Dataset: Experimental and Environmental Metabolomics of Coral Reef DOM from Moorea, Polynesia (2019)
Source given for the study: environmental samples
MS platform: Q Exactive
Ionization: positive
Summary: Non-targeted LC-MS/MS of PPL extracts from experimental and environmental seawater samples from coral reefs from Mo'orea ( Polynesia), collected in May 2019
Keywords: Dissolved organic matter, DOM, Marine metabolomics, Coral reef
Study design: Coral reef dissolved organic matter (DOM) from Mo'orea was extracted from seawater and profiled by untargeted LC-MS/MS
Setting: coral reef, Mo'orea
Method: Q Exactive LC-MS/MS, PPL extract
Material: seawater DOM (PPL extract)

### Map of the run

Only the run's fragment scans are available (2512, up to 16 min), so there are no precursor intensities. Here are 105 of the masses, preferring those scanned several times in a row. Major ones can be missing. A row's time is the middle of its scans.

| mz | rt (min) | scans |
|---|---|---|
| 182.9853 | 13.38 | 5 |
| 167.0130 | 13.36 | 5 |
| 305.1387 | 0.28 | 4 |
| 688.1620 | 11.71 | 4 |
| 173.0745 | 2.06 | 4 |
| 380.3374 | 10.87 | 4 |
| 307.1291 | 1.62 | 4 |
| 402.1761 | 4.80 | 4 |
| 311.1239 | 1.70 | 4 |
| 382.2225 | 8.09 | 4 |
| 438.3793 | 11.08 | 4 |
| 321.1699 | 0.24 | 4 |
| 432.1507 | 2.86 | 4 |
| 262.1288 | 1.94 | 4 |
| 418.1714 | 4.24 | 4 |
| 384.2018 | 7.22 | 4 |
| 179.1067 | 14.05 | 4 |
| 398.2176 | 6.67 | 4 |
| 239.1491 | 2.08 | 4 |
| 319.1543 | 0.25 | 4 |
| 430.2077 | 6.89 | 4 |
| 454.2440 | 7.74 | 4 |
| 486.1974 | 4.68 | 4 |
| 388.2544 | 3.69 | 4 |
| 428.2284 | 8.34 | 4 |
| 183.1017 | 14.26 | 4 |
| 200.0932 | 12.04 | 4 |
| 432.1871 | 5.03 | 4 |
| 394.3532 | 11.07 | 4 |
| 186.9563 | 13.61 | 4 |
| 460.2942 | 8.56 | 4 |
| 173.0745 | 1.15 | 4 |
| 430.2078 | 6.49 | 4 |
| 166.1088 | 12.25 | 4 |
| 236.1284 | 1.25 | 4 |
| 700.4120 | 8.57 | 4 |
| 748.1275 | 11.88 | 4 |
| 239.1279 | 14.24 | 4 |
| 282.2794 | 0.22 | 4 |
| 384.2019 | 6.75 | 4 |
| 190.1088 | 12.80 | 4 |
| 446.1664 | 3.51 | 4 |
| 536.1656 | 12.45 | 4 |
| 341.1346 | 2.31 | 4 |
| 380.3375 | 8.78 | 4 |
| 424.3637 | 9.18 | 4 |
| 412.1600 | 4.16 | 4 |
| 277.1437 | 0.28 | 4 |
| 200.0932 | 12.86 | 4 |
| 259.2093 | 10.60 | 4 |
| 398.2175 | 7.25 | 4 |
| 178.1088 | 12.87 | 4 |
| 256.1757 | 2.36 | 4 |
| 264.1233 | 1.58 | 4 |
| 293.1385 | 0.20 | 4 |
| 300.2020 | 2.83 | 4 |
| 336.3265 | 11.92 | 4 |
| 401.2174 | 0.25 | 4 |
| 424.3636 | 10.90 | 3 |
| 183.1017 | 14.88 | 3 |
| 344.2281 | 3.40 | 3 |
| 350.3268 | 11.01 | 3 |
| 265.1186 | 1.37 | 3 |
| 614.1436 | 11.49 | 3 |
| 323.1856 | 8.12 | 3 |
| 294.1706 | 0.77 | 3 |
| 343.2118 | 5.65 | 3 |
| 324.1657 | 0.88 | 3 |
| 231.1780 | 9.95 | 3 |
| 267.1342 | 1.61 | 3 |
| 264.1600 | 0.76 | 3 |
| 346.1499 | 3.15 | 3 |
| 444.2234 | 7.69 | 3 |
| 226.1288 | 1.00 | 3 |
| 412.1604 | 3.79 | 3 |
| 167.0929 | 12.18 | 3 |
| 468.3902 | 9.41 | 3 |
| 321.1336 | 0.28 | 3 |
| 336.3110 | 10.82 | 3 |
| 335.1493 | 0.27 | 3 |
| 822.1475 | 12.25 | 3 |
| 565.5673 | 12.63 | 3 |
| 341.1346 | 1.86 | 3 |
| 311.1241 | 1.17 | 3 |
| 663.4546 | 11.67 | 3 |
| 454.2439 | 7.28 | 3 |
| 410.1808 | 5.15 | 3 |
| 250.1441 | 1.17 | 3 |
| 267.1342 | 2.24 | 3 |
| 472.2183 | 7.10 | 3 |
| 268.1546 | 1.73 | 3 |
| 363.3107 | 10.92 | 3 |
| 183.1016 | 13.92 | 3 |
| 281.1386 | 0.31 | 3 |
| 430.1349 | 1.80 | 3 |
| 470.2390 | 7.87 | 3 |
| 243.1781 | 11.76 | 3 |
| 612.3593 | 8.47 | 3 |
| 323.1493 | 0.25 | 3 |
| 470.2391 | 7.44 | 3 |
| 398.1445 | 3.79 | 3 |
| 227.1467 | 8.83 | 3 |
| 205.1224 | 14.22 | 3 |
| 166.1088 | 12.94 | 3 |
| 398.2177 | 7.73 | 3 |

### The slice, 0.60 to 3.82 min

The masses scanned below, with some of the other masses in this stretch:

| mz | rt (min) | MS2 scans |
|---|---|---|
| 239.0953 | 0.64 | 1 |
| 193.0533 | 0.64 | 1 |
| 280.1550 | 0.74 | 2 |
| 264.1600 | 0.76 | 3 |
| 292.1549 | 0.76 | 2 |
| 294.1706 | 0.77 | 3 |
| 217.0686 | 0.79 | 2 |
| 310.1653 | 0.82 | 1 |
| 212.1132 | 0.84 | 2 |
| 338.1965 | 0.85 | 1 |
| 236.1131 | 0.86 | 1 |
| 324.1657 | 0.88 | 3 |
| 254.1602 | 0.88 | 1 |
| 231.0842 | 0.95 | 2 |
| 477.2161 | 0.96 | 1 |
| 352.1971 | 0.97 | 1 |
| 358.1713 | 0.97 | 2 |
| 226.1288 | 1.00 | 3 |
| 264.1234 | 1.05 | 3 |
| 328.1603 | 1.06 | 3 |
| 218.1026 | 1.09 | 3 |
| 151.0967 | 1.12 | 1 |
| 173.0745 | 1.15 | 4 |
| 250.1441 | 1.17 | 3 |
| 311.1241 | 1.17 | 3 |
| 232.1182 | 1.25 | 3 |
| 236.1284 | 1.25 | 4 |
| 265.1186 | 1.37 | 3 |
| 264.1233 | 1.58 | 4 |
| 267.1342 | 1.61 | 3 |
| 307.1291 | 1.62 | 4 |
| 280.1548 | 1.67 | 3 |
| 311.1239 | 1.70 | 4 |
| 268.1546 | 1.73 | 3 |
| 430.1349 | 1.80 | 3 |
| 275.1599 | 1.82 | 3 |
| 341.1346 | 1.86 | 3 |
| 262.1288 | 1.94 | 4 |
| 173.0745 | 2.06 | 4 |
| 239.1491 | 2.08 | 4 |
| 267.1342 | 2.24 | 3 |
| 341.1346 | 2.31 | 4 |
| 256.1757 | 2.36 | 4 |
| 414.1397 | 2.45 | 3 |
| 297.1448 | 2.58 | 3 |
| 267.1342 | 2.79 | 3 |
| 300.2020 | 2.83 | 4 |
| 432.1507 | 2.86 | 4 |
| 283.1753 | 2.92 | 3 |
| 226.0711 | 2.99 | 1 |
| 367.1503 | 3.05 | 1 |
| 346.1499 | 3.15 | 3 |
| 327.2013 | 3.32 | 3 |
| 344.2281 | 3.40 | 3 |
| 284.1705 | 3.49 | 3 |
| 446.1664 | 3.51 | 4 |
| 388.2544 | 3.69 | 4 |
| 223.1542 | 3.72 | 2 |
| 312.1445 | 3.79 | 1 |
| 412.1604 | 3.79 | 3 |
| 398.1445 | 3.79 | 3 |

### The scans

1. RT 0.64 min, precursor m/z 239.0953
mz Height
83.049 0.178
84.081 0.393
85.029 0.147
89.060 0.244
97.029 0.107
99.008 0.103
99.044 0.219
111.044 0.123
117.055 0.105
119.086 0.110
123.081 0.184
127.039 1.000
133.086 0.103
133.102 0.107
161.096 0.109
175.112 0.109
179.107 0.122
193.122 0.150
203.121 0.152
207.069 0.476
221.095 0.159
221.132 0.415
Neutral losses: CH4O to 207.069. By mass alone: 133.102 C10H13+, 133.086 C6H13O3+, 123.081 C8H11O+, 119.086 C9H11+, 117.055 C5H9O3+, 89.060 C4H9O2+, 84.081 C5H10N+, 83.049 C5H7O+. Commonly read as 89.060 (polyethylene glycol unit), 84.081 (lysine or pipecolate immonium), though other structures fit. Formula: undetermined. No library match.

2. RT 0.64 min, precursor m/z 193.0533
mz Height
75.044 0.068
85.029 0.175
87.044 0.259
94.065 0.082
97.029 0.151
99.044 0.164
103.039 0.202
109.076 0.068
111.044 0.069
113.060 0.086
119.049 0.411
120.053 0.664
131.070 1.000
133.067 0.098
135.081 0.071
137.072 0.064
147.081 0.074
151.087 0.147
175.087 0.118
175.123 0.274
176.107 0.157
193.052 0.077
By mass alone: 131.070 C6H11O3+, 113.060 C6H9O2+, 103.039 C4H7O3+, 99.044 C5H7O2+, 87.044 C4H7O2+, 85.029 C4H5O2+, 75.044 C3H7O2+. Formula: undetermined. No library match.

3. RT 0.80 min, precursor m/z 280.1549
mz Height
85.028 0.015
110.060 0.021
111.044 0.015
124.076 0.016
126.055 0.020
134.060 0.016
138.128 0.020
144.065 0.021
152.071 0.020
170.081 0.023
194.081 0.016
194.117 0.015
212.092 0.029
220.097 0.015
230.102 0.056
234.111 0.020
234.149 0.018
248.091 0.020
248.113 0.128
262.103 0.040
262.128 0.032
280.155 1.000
Tentative composition C15H22NO4+. This scan alone may not settle the call.

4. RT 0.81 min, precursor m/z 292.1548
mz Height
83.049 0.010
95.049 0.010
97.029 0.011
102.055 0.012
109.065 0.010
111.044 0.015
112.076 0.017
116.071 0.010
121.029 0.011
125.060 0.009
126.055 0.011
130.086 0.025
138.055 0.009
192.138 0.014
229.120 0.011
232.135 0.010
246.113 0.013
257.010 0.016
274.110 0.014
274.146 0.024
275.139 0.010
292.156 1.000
C16H22NO4+; most likely C16H21NO4 as [M+H]+. No structure assigned. (p = 0.77).
Peaks: m/z 292.156 precursor | m/z 246.113 C14H16NO3+ (C2H6O lost) | m/z 192.138 C12H18NO+ | m/z 138.055 C7H8NO2+ | m/z 130.086 C6H12NO2+ | m/z 126.055 C6H8NO2+ | m/z 125.060 C7H9O2+ | m/z 121.029 C7H5O2+ | m/z 116.071 C5H10NO2+ | m/z 112.076 C6H10NO+ | m/z 111.044 C6H7O2+ | m/z 109.065 C7H9O+ | m/z 102.055 C4H8NO2+ | m/z 97.029 C5H5O2+ | m/z 95.049 C6H7O+ | m/z 83.049 C5H7O+

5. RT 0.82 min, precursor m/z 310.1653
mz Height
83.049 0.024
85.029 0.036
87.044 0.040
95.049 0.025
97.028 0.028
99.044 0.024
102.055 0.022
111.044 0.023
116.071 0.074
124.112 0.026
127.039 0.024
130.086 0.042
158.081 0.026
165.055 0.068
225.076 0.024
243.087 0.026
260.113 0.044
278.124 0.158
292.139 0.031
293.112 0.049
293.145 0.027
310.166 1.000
Composition C16H24NO5+; not identified further. Another ion of the same compound would help confirm this. (p = 0.93).
Peaks: m/z 310.166 precursor | m/z 225.076 C11H13O5+ (C5H11N lost) | m/z 165.055 C9H9O3+ | m/z 158.081 C7H12NO3+ | m/z 130.086 C6H12NO2+ | m/z 127.039 C6H7O3+ | m/z 124.112 C8H14N+ | m/z 116.071 C5H10NO2+ | m/z 111.044 C6H7O2+ | m/z 102.055 C4H8NO2+ | m/z 99.044 C5H7O2+ | m/z 97.028 C5H5O2+ | m/z 95.049 C6H7O+ | m/z 87.044 C4H7O2+ | m/z 85.029 C4H5O2+ | m/z 83.049 C5H7O+

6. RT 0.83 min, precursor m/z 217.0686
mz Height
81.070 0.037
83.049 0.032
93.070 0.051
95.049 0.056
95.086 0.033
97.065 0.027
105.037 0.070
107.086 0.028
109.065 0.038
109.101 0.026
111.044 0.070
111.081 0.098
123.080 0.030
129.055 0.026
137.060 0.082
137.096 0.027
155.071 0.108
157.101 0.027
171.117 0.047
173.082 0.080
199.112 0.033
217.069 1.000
C7H14NaO6+; most likely C7H14O6 as [M+Na]+. No structure assigned.

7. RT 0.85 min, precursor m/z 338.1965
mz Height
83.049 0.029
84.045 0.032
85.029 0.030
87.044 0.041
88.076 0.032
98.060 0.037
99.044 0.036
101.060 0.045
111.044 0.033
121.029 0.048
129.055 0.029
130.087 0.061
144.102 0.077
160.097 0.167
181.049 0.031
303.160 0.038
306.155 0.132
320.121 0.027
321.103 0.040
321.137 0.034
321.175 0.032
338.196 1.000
Tentative composition C18H28NO5+. This scan alone may not settle the call. (p = 0.83).
Peaks: m/z 338.196 precursor | m/z 303.160 C18H23O4+ (H2O + NH3 lost) | m/z 181.049 C9H9O4+ | m/z 160.097 C7H14NO3+ | m/z 144.102 C7H14NO2+ | m/z 130.087 C6H12NO2+ | m/z 129.055 C6H9O3+ | m/z 121.029 C7H5O2+ | m/z 111.044 C6H7O2+ | m/z 101.060 C5H9O2+ | m/z 99.044 C5H7O2+ | m/z 98.060 C5H8NO+ | m/z 88.076 C4H10NO+ | m/z 87.044 C4H7O2+ | m/z 85.029 C4H5O2+ | m/z 84.045 C4H6NO+ | m/z 83.049 C5H7O+

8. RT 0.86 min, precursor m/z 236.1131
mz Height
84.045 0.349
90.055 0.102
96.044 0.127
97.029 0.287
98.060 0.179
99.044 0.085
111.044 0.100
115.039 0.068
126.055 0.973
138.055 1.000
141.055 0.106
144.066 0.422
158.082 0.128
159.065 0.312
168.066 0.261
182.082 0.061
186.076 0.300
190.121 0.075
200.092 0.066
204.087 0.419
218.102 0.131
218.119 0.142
[M+H]+ of C9H17NO6; probably Methyl 2-acetamido-2-deoxy-glucopyranoside, COC1OC(CO)C(O)C(O)C1NC(C)=O or a near isomer. (p = 0.77). Class: Organooxygen compounds.
Peaks: m/z 218.102 C9H16NO5+ (H2O lost) | m/z 204.087 C8H14NO5+ (CH4O lost) | m/z 200.092 C9H14NO4+ (2 H2O lost) | m/z 186.076 C8H12NO4+ | m/z 182.082 C9H12NO3+ (3 H2O lost) | m/z 168.066 C8H10NO3+ | m/z 159.065 C7H11O4+ (C2H7NO2 lost) | m/z 158.082 C7H12NO3+ (C2H6O3 lost) | m/z 144.066 C6H10NO3+ (C3H8O3 lost) | m/z 141.055 C7H9O3+ | m/z 138.055 C7H8NO2+ | m/z 126.055 C6H8NO2+ | m/z 115.039 C5H7O3+ | m/z 111.044 C6H7O2+ | m/z 99.044 C5H7O2+ | m/z 98.060 C5H8NO+ | m/z 97.029 C5H5O2+ | m/z 96.044 C5H6NO+ | m/z 90.055 C3H8NO2+ | m/z 84.045 C4H6NO+

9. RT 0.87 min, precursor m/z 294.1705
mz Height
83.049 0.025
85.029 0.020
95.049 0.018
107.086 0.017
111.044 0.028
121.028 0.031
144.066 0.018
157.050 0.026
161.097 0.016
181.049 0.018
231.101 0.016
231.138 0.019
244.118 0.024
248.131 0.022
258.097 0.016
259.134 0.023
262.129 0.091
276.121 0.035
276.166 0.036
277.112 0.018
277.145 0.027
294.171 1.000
Composition C16H24NO4+; not identified further. This scan alone may not settle the call. (p = 0.90).
Peaks: m/z 294.171 precursor | m/z 259.134 C16H19O3+ (H2O + NH3 lost) | m/z 231.138 C15H19O2+ (CH5NO2 lost) | m/z 231.101 C14H15O3+ | m/z 181.049 C9H9O4+ | m/z 161.097 C11H13O+ | m/z 157.050 C7H9O4+ | m/z 144.066 C6H10NO3+ | m/z 121.028 C7H5O2+ | m/z 111.044 C6H7O2+ | m/z 107.086 C8H11+ | m/z 95.049 C6H7O+ | m/z 85.029 C4H5O2+ | m/z 83.049 C5H7O+

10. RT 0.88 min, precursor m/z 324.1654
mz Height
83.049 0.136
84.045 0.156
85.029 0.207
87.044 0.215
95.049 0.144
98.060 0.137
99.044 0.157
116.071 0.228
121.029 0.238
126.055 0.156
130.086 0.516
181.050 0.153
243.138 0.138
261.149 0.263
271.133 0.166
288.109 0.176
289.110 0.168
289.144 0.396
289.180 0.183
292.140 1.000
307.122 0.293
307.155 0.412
C13H26NO8+; most likely C13H25NO8 as [M+H]+. No structure assigned. This scan alone may not settle the call. (p = 0.89).
Peaks: m/z 292.140 C12H22NO7+ (CH4O lost) | m/z 130.086 C6H12NO2+ | m/z 126.055 C6H8NO2+ | m/z 121.029 C7H5O2+ | m/z 116.071 C5H10NO2+ | m/z 99.044 C5H7O2+ | m/z 98.060 C5H8NO+ | m/z 95.049 C6H7O+ | m/z 87.044 C4H7O2+ | m/z 85.029 C4H5O2+ | m/z 84.045 C4H6NO+ | m/z 83.049 C5H7O+

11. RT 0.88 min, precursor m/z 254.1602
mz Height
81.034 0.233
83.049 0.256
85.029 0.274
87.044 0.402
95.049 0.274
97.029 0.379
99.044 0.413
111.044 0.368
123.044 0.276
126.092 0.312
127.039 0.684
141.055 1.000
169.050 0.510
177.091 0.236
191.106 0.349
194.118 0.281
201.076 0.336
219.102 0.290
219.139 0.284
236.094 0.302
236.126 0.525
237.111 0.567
Composition C10H24NO6+; not identified further. This scan alone may not settle the call. (p = 0.91).
Peaks: m/z 141.055 C7H9O3+ | m/z 127.039 C6H7O3+ | m/z 123.044 C7H7O2+ | m/z 111.044 C6H7O2+ | m/z 99.044 C5H7O2+ | m/z 97.029 C5H5O2+ | m/z 95.049 C6H7O+ | m/z 87.044 C4H7O2+ | m/z 85.029 C4H5O2+ | m/z 83.049 C5H7O+ | m/z 81.034 C5H5O+

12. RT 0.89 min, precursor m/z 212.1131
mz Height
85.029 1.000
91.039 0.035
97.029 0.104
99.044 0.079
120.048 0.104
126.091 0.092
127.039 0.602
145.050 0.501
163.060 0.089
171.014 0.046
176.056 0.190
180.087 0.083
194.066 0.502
Comes out with scan 6, and the two masses fit one molecule, C7H14O6, as [M+Na]+ there and [M+NH4]+ here. Tentatively Methyl beta-galactoside, COC1OC(CO)C(O)C(O)C1O or a related isomer (C7H14O6, [M+NH4]+). (p = 0.68). Class: Organooxygen compounds.
Peaks: m/z 180.087 C6H14NO5+ (CH4O lost) | m/z 163.060 C6H11O5+ | m/z 145.050 C6H9O4+ | m/z 127.039 C6H7O3+ | m/z 99.044 C5H7O2+ | m/z 97.029 C5H5O2+ | m/z 85.029 C4H5O2+

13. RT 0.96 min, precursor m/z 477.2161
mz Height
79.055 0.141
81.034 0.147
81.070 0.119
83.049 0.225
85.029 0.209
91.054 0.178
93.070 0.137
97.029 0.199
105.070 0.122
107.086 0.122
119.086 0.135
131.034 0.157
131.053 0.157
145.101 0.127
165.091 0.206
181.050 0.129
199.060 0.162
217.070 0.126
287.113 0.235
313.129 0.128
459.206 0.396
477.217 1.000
Neutral losses: H2O to 459.206. By mass alone: 145.101 C11H13+, 131.034 C5H7O4+, 119.086 C9H11+, 107.086 C8H11+, 105.070 C8H9+, 97.029 C5H5O2+, 93.070 C7H9+, 91.054 C7H7+, 85.029 C4H5O2+, 83.049 C5H7O+, 81.070 C6H9+, 81.034 C5H5O+, 79.055 C6H7+. Commonly read as 91.054 (benzyl or tropylium), though other structures fit. Candidate ion formulas, none certain: C22H37O9S+ 0.26. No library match.

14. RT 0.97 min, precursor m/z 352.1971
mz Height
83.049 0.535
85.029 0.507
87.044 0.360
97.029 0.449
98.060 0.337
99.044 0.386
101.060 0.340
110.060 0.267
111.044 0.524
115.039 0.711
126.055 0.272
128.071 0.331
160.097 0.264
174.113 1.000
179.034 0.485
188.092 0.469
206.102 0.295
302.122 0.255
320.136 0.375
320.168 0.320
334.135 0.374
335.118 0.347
Candidate ion formulas, none certain: C15H30NO8+ 0.58. If C15H30NO8+: assigned product ions: 206.102 C8H16NO5+, 188.092 C8H14NO4+, 179.034 C9H7O4+, 174.113 C8H16NO3+, 160.097 C7H14NO3+, 115.039 C5H7O3+, 111.044 C6H7O2+, 101.060 C5H9O2+, 99.044 C5H7O2+, 97.029 C5H5O2+, 87.044 C4H7O2+, 85.029 C4H5O2+, 83.049 C5H7O+. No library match.

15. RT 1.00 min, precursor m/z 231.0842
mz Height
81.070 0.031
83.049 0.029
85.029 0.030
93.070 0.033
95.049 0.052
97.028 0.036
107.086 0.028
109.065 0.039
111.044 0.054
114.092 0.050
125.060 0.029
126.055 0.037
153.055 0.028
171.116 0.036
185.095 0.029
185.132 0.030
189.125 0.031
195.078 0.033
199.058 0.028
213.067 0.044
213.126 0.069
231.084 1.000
Tentative composition C8H16NaO6+. This scan alone may not settle the call. (p = 0.89).
Peaks: m/z 231.084 precursor | m/z 199.058 C7H12NaO5+ (CH4O lost) | m/z 153.055 C8H9O3+ | m/z 125.060 C7H9O2+ | m/z 111.044 C6H7O2+ | m/z 109.065 C7H9O+ | m/z 97.028 C5H5O2+ | m/z 95.049 C6H7O+ | m/z 93.070 C7H9+ | m/z 85.029 C4H5O2+ | m/z 83.049 C5H7O+ | m/z 81.070 C6H9+

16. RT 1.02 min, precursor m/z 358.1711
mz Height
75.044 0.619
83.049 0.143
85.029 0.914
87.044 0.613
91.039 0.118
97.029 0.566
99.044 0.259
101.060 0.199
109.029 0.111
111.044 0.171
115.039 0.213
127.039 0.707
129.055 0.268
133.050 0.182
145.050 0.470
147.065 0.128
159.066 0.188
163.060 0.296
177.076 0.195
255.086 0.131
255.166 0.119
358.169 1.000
By mass alone: 163.060 C6H11O5+, 145.050 C6H9O4+, 133.050 C5H9O4+, 129.055 C6H9O3+, 127.039 C6H7O3+, 115.039 C5H7O3+, 111.044 C6H7O2+, 109.029 C6H5O2+, 101.060 C5H9O2+, 99.044 C5H7O2+, 97.029 C5H5O2+, 91.039 C3H7O3+, 87.044 C4H7O2+, 85.029 C4H5O2+, 83.049 C5H7O+, 75.044 C3H7O2+. Commonly read as 163.060 (hexose oxonium), though other structures fit. Formula: undetermined. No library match.

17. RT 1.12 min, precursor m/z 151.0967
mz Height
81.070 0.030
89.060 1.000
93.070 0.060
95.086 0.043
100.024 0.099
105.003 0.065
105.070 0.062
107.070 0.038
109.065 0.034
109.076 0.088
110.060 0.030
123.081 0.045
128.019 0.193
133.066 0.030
Likely Triethylene glycol, OCCOCCOCCO (C6H14O4, [M+H]+). (p = 0.80). Class: Organooxygen compounds.
Peaks: m/z 89.060 C4H9O2+ (C2H6O2 lost)
Ranked candidates for C6H14O4 [M+H]+: 0.80 Triethylene glycol, OCCOCCOCCO | 0.20 not listed

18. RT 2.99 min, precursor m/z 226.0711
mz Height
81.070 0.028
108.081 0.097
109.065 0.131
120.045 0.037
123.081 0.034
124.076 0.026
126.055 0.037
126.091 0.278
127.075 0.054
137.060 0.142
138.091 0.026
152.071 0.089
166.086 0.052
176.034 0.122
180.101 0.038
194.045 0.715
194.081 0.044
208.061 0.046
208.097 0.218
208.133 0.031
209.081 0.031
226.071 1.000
C10H12NO5+; most likely C10H11NO5 as [M+H]+. No structure assigned. (p = 0.88).
Peaks: m/z 226.071 precursor | m/z 208.061 C10H10NO4+ (H2O lost) | m/z 194.045 C9H8NO4+ (CH4O lost) | m/z 176.034 C9H6NO3+ | m/z 152.071 C8H10NO2+ (C2H2O3 lost) | m/z 137.060 C8H9O2+ (C2H3NO3 lost) | m/z 127.075 C7H11O2+ (C3HNO3 lost) | m/z 126.091 C7H12NO+ (C3O4 lost) | m/z 126.055 C6H8NO2+ | m/z 123.081 C8H11O+ | m/z 120.045 C7H6NO+ | m/z 109.065 C7H9O+ | m/z 108.081 C7H10N+

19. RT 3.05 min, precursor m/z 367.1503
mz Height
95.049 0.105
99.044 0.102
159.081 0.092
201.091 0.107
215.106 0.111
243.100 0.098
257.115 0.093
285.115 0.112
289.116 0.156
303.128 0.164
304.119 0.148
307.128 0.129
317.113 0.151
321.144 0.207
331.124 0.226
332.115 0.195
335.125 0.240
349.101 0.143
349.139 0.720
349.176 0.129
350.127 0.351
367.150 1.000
Composition C17H23N2O7+; not identified further. This scan alone may not settle the call. (p = 0.93).
Peaks: m/z 367.150 precursor | m/z 349.139 C17H21N2O6+ (H2O lost) | m/z 335.125 C16H19N2O6+ (CH4O lost) | m/z 317.113 C16H17N2O5+ | m/z 307.128 C15H19N2O5+ (C2H4O2 lost) | m/z 304.119 C16H18NO5+ (CH5NO2 lost) | m/z 289.116 C12H19NO7+• | m/z 257.115 C11H17N2O5+ | m/z 215.106 C14H15O2+ | m/z 201.091 C13H13O2+ | m/z 159.081 C11H11O+ | m/z 99.044 C5H7O2+ | m/z 95.049 C6H7O+

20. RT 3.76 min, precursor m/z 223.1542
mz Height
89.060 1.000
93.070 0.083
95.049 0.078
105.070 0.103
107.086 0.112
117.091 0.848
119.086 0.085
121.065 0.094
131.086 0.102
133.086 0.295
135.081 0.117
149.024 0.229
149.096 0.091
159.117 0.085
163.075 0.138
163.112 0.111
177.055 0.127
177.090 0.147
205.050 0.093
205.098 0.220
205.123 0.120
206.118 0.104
[M+H]+ of C10H22O5; best candidate, uncertain: 3,6,9,12-Tetraoxatetradecan-1-ol, CCOCCOCCOCCOCCO. (p = 0.56). Class: Organooxygen compounds.
Peaks: m/z 135.081 C9H11O+ | m/z 133.086 C6H13O3+ (C4H10O2 lost) | m/z 121.065 C8H9O+ | m/z 119.086 C9H11+ | m/z 117.091 C6H13O2+ | m/z 107.086 C8H11+ | m/z 105.070 C8H9+ | m/z 95.049 C6H7O+ | m/z 93.070 C7H9+ | m/z 89.060 C4H9O2+
Ranked candidates for C10H22O5 [M+H]+: 0.56 3,6,9,12-Tetraoxatetradecan-1-ol, CCOCCOCCOCCOCCO | 0.44 not listed

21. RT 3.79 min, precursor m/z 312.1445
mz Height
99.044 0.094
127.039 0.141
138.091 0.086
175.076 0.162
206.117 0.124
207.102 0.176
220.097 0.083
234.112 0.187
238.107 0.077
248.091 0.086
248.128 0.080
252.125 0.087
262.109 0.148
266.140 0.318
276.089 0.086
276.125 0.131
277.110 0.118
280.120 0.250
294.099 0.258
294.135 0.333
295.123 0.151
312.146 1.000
C15H22NO6+; most likely C15H21NO6 as [M+H]+. No structure assigned. (p = 0.77).
Peaks: m/z 312.146 precursor | m/z 266.140 C14H20NO4+ (CH2O2 lost) | m/z 262.109 C14H16NO4+ | m/z 248.128 C14H18NO3+ (CH2O2 + H2O lost) | m/z 248.091 C13H14NO4+ | m/z 238.107 C12H16NO4+ (C3H6O2 lost) | m/z 234.112 C13H16NO3+ (C2H6O3 lost) | m/z 220.097 C12H14NO3+ (C3H8O3 lost) | m/z 207.102 C12H15O3+ | m/z 206.117 C12H16NO2+ | m/z 175.076 C11H11O2+ | m/z 138.091 C8H12NO+ | m/z 127.039 C6H7O3+ | m/z 99.044 C5H7O2+

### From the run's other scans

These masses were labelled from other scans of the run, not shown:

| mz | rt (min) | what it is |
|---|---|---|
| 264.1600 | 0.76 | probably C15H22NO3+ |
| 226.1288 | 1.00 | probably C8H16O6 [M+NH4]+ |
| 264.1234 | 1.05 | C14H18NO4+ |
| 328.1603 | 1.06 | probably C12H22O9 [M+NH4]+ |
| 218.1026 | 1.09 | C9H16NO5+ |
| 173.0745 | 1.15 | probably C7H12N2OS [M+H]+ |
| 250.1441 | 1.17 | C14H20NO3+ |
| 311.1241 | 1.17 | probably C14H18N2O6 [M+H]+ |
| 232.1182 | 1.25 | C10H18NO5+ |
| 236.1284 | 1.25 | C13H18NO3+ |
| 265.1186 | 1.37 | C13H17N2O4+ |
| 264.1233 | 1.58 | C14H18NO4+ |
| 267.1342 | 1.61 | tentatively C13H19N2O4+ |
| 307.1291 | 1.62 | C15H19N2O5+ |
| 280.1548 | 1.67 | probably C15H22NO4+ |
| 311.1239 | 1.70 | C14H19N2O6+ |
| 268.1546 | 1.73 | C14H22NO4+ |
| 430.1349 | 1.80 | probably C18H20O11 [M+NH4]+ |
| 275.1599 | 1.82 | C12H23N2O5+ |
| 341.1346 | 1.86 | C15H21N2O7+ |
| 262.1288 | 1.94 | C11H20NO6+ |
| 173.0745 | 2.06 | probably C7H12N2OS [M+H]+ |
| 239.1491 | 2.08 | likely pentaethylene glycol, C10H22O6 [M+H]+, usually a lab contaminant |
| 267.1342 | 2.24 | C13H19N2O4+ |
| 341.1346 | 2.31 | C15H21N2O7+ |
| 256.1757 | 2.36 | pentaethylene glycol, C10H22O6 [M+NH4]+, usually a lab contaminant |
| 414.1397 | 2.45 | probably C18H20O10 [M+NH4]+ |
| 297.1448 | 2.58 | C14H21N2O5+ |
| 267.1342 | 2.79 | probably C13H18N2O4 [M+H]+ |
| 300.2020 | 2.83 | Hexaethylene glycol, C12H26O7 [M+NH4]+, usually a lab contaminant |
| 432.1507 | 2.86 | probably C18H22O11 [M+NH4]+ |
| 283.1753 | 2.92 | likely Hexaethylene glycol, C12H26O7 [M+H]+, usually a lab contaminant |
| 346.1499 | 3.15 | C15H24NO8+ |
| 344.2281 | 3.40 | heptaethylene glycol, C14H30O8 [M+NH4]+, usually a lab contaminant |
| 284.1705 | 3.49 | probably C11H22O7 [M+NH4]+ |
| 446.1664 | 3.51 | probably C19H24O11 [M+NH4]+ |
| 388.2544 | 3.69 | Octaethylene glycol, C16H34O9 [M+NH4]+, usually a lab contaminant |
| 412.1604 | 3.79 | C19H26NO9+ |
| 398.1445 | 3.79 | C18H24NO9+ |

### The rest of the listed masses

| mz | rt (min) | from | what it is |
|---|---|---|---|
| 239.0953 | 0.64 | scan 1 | unknown |
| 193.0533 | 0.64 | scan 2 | unknown |
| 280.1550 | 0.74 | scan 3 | tentatively C15H22NO4+ |
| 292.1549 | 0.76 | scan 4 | probably C16H21NO4 [M+H]+ |
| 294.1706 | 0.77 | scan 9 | probably C16H24NO4+ |
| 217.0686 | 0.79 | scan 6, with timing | probably [M+Na]+ of the molecule that gives 212.1132 (tentatively Methyl beta-galactoside or an isomer) |
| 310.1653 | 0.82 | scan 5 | probably C16H24NO5+ |
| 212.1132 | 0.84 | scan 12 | tentatively Methyl beta-galactoside or an isomer, C7H14O6 [M+NH4]+ |
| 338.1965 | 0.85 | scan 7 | tentatively C18H28NO5+ |
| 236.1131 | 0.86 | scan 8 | likely Methyl 2-acetamido-2-deoxy-glucopyranoside or an isomer, C9H17NO6 [M+H]+ |
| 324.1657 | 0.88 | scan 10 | probably C13H25NO8 [M+H]+ |
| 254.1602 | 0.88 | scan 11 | probably C10H24NO6+ |
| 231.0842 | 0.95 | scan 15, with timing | probably [M+Na]+ of the molecule that gives 226.1288 (C8H16O6) |
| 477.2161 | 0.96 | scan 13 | unknown |
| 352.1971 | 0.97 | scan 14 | unknown |
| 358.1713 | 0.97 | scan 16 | unknown |
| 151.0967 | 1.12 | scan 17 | likely Triethylene glycol, C6H14O4 [M+H]+, usually a lab contaminant |
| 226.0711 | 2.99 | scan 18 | probably C10H11NO5 [M+H]+ |
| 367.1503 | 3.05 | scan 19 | probably C17H23N2O7+ |
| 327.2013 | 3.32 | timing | probably [M+H]+ of the molecule that gives 344.2281 (heptaethylene glycol), usually a lab contaminant |
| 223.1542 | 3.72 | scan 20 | tentatively 3,6,9,12-Tetraoxatetradecan-1-ol, C10H22O5 [M+H]+, usually a lab contaminant |
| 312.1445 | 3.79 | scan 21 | probably C15H21NO6 [M+H]+ |

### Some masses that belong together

- At 0.84 min, 2 masses probably come from one molecule, tentatively Methyl beta-galactoside or an isomer (C7H14O6): 212.1132 [M+NH4]+ and 217.0686 [M+Na]+.
- At 1.00 min, 2 masses probably come from one molecule, C8H16O6: 226.1288 [M+NH4]+ and 231.0842 [M+Na]+.
- At 3.40 min, 2 masses probably come from one molecule, heptaethylene glycol (C14H30O8), usually a lab contaminant: 344.2281 [M+NH4]+ and 327.2013 [M+H]+.